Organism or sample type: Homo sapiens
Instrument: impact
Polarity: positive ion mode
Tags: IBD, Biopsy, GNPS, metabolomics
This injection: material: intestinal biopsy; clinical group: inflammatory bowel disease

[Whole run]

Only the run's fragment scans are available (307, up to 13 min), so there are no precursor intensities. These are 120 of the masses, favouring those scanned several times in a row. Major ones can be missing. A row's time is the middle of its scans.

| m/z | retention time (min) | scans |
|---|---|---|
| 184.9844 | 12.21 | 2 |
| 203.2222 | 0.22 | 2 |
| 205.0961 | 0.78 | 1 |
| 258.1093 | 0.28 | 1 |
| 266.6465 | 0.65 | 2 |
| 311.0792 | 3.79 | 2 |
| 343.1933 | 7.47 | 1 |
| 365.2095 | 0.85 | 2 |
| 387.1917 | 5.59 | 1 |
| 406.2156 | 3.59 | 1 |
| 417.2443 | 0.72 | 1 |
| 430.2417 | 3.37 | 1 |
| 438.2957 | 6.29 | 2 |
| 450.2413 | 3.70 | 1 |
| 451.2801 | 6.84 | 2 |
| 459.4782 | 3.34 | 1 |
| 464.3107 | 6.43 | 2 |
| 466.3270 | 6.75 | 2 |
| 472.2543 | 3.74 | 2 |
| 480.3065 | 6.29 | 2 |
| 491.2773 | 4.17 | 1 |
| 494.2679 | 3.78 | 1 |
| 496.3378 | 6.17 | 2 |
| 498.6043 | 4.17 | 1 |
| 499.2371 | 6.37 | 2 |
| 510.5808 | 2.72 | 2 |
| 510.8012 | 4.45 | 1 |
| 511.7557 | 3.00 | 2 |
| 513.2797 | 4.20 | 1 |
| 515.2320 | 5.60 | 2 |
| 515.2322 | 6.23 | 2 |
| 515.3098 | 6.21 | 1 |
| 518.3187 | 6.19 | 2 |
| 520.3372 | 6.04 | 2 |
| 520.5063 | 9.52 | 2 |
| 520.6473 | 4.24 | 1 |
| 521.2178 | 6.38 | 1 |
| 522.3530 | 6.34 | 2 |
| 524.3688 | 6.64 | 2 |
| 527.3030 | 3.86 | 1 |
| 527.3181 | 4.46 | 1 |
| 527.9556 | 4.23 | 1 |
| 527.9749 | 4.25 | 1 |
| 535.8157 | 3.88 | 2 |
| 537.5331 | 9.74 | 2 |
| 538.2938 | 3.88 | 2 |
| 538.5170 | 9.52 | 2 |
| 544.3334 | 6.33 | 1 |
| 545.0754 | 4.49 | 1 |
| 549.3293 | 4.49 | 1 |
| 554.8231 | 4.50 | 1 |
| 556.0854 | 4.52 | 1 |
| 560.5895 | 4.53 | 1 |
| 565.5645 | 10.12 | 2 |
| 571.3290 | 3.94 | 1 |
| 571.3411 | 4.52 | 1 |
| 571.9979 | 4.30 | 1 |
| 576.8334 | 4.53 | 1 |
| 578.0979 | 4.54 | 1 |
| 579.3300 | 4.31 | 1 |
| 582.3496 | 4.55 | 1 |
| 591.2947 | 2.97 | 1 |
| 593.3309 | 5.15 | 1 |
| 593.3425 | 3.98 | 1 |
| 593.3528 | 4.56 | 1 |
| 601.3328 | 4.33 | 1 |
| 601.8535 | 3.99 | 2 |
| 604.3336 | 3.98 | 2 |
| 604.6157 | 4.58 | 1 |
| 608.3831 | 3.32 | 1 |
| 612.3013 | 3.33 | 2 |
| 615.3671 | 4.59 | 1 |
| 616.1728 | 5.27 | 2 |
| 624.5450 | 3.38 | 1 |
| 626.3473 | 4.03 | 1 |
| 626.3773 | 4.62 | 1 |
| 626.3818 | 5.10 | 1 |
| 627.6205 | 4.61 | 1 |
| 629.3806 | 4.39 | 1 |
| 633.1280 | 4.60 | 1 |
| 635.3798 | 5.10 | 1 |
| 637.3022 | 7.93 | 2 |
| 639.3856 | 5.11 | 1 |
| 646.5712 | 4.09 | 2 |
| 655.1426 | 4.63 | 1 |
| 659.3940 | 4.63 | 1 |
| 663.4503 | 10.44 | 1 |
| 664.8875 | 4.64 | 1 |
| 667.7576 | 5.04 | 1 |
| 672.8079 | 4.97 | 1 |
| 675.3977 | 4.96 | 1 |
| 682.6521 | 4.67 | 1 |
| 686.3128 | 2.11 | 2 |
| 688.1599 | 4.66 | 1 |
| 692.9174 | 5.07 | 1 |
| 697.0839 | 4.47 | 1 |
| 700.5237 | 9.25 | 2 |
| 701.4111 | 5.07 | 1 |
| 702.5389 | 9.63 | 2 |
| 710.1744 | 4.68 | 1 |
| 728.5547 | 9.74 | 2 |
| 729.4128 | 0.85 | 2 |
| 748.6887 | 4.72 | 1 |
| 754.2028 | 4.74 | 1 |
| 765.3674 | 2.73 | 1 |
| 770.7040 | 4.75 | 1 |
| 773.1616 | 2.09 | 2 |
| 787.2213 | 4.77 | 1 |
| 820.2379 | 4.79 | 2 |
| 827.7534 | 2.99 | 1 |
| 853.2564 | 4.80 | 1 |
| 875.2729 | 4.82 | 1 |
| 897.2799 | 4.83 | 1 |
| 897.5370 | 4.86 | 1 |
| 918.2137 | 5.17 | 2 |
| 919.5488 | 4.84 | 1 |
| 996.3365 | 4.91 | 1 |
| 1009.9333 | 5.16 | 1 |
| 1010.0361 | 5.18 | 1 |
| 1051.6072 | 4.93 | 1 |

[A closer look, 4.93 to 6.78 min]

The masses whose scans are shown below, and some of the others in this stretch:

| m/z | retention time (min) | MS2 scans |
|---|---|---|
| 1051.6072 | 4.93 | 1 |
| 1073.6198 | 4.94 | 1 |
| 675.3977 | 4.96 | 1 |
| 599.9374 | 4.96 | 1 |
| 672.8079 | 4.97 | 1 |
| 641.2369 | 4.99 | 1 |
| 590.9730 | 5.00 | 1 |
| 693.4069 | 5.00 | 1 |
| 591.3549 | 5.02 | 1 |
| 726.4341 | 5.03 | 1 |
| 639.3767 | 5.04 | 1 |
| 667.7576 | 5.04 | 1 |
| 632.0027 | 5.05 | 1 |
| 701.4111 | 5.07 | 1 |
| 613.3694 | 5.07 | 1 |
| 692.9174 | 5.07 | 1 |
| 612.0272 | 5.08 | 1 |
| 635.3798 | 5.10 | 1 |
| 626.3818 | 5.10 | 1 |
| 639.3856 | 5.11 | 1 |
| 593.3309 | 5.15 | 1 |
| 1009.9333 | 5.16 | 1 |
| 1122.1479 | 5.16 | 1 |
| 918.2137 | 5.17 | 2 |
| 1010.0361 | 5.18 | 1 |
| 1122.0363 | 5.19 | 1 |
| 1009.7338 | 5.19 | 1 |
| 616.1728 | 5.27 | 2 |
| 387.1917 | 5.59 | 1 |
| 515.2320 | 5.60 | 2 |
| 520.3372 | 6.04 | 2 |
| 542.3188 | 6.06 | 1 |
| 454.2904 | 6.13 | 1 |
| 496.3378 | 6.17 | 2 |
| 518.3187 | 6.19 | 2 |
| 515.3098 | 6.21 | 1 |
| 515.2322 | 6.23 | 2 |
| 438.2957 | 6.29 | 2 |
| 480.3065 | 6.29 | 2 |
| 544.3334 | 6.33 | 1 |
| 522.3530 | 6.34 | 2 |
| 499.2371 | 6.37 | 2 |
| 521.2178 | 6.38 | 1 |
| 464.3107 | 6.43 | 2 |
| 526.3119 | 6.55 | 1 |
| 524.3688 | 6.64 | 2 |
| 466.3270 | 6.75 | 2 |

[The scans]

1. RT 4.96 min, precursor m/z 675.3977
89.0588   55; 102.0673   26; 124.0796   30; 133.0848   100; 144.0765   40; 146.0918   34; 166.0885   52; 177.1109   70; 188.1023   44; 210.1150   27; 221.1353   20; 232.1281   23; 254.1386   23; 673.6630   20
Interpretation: Low-mass fragments fit 133.0848 C6H13O3+, 89.0588 C4H9O2+. Commonly read as 133.0848 (polyethylene glycol unit), 89.0588 (polyethylene glycol unit), though other structures fit.

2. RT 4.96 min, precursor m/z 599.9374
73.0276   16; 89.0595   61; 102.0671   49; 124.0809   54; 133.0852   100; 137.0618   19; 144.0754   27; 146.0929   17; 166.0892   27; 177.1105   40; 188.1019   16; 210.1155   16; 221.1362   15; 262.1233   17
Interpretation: Low-mass fragments fit 133.0852 C6H13O3+, 89.0595 C4H9O2+, 73.0276 C3H5O2+. Commonly read as 133.0852 (polyethylene glycol unit), 89.0595 (polyethylene glycol unit), though other structures fit.

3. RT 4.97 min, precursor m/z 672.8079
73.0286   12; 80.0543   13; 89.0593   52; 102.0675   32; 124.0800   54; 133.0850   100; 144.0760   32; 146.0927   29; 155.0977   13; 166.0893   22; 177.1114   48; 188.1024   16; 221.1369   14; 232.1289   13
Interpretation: Low-mass fragments fit 133.0850 C6H13O3+, 89.0593 C4H9O2+, 73.0286 C3H5O2+. Commonly read as 133.0850 (polyethylene glycol unit), 89.0593 (polyethylene glycol unit), though other structures fit.

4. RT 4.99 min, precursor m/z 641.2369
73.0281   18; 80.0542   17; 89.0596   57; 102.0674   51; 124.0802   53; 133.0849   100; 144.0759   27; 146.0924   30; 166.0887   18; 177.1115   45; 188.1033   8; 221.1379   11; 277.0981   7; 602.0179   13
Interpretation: Low-mass fragments fit 133.0849 C6H13O3+, 89.0596 C4H9O2+, 73.0281 C3H5O2+. Commonly read as 133.0849 (polyethylene glycol unit), 89.0596 (polyethylene glycol unit), though other structures fit.

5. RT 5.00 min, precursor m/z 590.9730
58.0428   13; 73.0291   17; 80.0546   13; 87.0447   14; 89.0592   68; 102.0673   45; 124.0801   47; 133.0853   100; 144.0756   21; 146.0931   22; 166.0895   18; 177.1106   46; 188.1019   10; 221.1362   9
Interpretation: Low-mass fragments fit 133.0853 C6H13O3+, 89.0592 C4H9O2+. Commonly read as 133.0853 (polyethylene glycol unit), 89.0592 (polyethylene glycol unit), though other structures fit.

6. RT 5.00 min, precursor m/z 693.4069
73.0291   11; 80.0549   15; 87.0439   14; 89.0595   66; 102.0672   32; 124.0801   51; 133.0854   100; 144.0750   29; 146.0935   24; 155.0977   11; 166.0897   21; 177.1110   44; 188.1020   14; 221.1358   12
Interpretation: Low-mass fragments fit 133.0854 C6H13O3+, 89.0595 C4H9O2+, 87.0439 C4H7O2+. Commonly read as 133.0854 (polyethylene glycol unit), 89.0595 (polyethylene glycol unit), though other structures fit.

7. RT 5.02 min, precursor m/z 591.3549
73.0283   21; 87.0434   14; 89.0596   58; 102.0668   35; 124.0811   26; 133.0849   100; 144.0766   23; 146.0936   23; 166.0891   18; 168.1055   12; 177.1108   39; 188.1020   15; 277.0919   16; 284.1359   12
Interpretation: [M+H]+ of C26H54O14, probably HO-PEG13-OH, OCCOCCOCCOCCOCCOCCOCCOCCOCCOCCOCCOCCOCCO. Estimated probability 0.81. Likely class: Organooxygen compounds.
Ranked candidates for C26H54O14 [M+H]+: HO-PEG13-OH, OCCOCCOCCOCCOCCOCCOCCOCCOCCOCCOCCOCCOCCO, p=81%; not listed, p=19%
Annotated peaks: 73.0283: C3H5O2+; 87.0434: C4H7O2+; 89.0596: C4H9O2+ (piece *CCOCCO); 133.0849: C6H13O3+ (piece *CCOCCOCCO)

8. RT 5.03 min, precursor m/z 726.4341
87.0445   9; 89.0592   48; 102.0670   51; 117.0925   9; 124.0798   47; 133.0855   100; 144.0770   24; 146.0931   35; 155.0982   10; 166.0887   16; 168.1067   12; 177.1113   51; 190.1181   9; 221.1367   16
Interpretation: Low-mass fragments fit 133.0855 C6H13O3+, 89.0592 C4H9O2+. Commonly read as 133.0855 (polyethylene glycol unit), 89.0592 (polyethylene glycol unit), though other structures fit.

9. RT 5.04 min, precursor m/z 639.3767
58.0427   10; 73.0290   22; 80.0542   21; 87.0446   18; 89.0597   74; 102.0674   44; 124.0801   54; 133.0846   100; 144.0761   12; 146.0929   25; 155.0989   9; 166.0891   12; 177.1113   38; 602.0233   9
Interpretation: Low-mass fragments fit 89.0597 C4H9O2+. Commonly read as 89.0597 (polyethylene glycol unit), though other structures fit.

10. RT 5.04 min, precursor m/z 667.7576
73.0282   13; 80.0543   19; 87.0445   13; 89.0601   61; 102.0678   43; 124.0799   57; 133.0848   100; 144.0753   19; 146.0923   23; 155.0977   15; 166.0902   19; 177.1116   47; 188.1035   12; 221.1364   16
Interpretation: Low-mass fragments fit 133.0848 C6H13O3+, 73.0282 C3H5O2+. Commonly read as 133.0848 (polyethylene glycol unit), though other structures fit.

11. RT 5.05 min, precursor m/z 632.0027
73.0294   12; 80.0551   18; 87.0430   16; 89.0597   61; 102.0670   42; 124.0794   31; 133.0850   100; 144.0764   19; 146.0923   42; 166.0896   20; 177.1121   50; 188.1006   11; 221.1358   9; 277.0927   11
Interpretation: Low-mass fragments fit 133.0850 C6H13O3+, 89.0597 C4H9O2+. Commonly read as 133.0850 (polyethylene glycol unit), 89.0597 (polyethylene glycol unit), though other structures fit.

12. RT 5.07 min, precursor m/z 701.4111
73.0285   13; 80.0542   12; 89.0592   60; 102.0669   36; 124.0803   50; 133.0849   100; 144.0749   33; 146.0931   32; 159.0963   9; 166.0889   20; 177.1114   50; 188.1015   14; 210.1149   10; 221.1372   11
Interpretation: Low-mass fragments fit 133.0849 C6H13O3+, 89.0592 C4H9O2+, 73.0285 C3H5O2+. Commonly read as 133.0849 (polyethylene glycol unit), 89.0592 (polyethylene glycol unit), though other structures fit.

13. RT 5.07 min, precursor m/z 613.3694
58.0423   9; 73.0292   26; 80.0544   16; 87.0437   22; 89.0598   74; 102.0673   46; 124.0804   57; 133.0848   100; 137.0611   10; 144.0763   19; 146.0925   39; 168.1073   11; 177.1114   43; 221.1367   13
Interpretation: Low-mass fragments fit 133.0848 C6H13O3+, 87.0437 C4H7O2+. Commonly read as 133.0848 (polyethylene glycol unit), though other structures fit.

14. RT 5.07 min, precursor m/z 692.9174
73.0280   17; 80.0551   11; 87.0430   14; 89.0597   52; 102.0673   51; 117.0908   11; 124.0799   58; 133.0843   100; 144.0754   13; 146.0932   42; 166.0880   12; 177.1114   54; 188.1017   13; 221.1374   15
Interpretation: Low-mass fragments fit 117.0908 C6H13O2+, 89.0597 C4H9O2+, 73.0280 C3H5O2+. Commonly read as 89.0597 (polyethylene glycol unit), though other structures fit.

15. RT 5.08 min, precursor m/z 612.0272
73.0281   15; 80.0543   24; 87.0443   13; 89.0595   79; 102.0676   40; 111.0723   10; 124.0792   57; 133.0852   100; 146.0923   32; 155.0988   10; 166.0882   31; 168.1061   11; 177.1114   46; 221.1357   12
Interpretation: Low-mass fragments fit 133.0852 C6H13O3+, 89.0595 C4H9O2+, 73.0281 C3H5O2+. Commonly read as 133.0852 (polyethylene glycol unit), 89.0595 (polyethylene glycol unit), though other structures fit.

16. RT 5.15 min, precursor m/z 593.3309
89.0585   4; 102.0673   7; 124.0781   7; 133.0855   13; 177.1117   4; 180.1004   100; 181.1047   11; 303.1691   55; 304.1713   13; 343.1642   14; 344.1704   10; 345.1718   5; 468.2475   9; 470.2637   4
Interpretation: Tentatively Urobilinogen, CCC1=C(C)C(Cc2[nH]c(Cc3[nH]c(CC4NC(=O)C(C)=C4CC)c(C)c3CCC(=O)O)c(CCC(=O)O)c2C)NC1=O (C33H44N4O6, [M+H]+). Estimated probability 0.59. Likely class: Tetrapyrroles and derivatives.
Ranked candidates for C33H44N4O6 [M+H]+: Urobilinogen, CCC1=C(C)C(Cc2[nH]c(Cc3[nH]c(CC4NC(=O)C(C)=C4CC)c(C)c3CCC(=O)O)c(CCC(=O)O)c2C)NC1=O, p=59%; CCC1=C(C)C(Cc2[nH]c(Cc3[nH]c(CC4NC(=O)C(CC)=C4C)c(C)c3CCC(=O)O)c(CCC(=O)O)c2C)NC1=O, p=8%; not listed, p=33%
Annotated peaks: 180.1004: C10H14NO2+; 303.1691: C17H23N2O3+; 343.1642: C19H23N2O4+; 468.2475: C26H34N3O5+

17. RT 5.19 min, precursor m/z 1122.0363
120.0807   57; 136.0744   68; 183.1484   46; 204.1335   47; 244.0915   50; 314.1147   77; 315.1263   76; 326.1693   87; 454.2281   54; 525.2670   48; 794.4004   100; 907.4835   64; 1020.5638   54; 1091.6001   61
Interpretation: Not annotated.

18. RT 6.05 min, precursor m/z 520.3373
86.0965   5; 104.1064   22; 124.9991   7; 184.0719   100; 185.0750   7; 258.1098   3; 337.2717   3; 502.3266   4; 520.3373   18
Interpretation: Lipid: LPC 18:2 (C26H50NO7P, [M+H]+).
Annotated peaks: 86.0965: C5H12N+; 104.1064: C5H14NO+; 124.9991: C2H6O4P+; 184.0719: C5H15NO4P+; 520.3373: C26H51NO7P+ precursor

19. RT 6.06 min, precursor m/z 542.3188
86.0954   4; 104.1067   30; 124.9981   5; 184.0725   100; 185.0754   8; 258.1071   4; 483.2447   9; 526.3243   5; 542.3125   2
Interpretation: Comes out with scan 18, and together they fit one molecule, C26H50NO7P, as [M+H]+ there and [M+Na]+ here. From this scan alone: Probably LPC 20:5, C28H48NO7P, as [M+H]+. Estimated probability 0.82.
Annotated peaks: 104.1067: C5H14NO+; 184.0725: C5H15NO4P+

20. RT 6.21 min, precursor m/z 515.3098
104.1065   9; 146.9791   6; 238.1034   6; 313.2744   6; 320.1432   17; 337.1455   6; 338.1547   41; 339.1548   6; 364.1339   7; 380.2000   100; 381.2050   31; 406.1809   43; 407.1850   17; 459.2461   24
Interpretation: Mass differences fit C4H8 to 459.2461. Low-mass fragments fit 104.1065 C5H14NO+.

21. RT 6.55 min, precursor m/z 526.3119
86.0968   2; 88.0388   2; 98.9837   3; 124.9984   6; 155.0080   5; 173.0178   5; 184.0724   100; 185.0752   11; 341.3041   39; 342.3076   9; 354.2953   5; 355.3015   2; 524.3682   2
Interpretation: A weak lead: LPS 18:0, C24H48NO9P, [M+H]+. Estimated probability 0.57.
Annotated peaks: 124.9984: C2H6O4P+; 184.0724: C5H15NO4P+; 341.3041: C21H41O3+

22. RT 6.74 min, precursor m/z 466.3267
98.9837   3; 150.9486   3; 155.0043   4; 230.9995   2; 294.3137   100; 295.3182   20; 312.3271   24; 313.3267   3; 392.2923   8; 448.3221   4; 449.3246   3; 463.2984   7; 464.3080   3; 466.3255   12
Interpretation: Probably LPE O-18:1, C23H48NO6P, as [M+H]+. This scan alone may not settle the call. Estimated probability 0.84.
Annotated peaks: 294.3137: C20H40N+; 466.3255: C23H49NO6P+ precursor

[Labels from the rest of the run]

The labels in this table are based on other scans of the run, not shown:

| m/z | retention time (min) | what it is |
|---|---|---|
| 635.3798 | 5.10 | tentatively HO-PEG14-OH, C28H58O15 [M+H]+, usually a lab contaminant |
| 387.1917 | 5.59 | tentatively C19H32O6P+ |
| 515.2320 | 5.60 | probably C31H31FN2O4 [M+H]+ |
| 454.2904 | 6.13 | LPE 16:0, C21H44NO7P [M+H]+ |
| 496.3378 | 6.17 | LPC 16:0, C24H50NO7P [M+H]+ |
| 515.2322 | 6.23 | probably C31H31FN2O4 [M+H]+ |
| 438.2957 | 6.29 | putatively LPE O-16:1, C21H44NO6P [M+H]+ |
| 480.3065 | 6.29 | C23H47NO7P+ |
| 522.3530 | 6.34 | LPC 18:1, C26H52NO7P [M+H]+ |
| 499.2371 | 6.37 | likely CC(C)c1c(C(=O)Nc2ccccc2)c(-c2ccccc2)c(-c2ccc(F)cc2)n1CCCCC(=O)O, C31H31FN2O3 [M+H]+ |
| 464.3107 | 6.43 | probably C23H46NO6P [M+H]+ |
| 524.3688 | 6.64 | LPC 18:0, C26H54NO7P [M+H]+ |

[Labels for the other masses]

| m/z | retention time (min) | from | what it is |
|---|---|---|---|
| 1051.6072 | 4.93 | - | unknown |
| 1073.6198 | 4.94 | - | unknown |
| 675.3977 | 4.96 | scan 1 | unknown |
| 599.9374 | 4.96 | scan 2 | unknown |
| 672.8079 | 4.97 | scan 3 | unknown |
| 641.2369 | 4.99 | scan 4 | unknown |
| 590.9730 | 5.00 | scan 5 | unknown |
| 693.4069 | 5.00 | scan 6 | unknown |
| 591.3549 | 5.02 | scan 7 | likely HO-PEG13-OH, C26H54O14 [M+H]+, usually a lab contaminant |
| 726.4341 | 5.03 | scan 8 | unknown |
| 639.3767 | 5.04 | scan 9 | unknown |
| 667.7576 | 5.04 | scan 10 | unknown |
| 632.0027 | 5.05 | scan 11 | unknown |
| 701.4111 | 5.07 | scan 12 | unknown |
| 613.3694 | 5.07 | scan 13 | unknown |
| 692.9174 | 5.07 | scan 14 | unknown |
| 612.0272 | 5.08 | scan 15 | unknown |
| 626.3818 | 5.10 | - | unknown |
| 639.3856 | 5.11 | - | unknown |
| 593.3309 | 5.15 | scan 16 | tentatively Urobilinogen, C33H44N4O6 [M+H]+ |
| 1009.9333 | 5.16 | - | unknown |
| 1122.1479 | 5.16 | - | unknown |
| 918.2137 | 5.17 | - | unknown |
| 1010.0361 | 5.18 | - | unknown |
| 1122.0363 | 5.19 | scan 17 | unknown |
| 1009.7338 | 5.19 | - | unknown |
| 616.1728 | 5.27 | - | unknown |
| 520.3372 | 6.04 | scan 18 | LPC 18:2, C26H50NO7P [M+H]+ |
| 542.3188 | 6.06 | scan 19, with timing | likely LPC 20:5, C28H48NO7P [M+H]+, though it may just be [M+Na]+ of the molecule that gives 520.3372 (LPC 18:2) |
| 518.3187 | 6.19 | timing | probably [M+Na]+ of the molecule that gives 496.3378 (LPC 16:0) |
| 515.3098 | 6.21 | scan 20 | unknown |
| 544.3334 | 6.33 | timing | probably [M+Na]+ of the molecule that gives 522.3530 (LPC 18:1) |
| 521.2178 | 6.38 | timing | probably [M+Na]+ of the molecule that gives 499.2371 (C31H31FN2O3) |
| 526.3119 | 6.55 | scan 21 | tentatively LPS 18:0, C24H48NO9P [M+H]+ |
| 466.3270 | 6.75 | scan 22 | likely LPE O-18:1, C23H48NO6P [M+H]+ |

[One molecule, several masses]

- At 6.17 min, 2 masses probably come from one molecule, LPC 16:0 (C24H50NO7P): 496.3378 [M+H]+ and 518.3187 [M+Na]+.
- At 6.34 min, 2 masses probably come from one molecule, LPC 18:1 (C26H52NO7P): 522.3530 [M+H]+ and 544.3334 [M+Na]+.
- At 6.37 min, 2 masses probably come from one molecule, likely CC(C)c1c(C(=O)Nc2ccccc2)c(-c2ccccc2)c(-c2ccc(F)cc2)n1CCCCC(=O)O (C31H31FN2O3): 499.2371 [M+H]+ and 521.2178 [M+Na]+.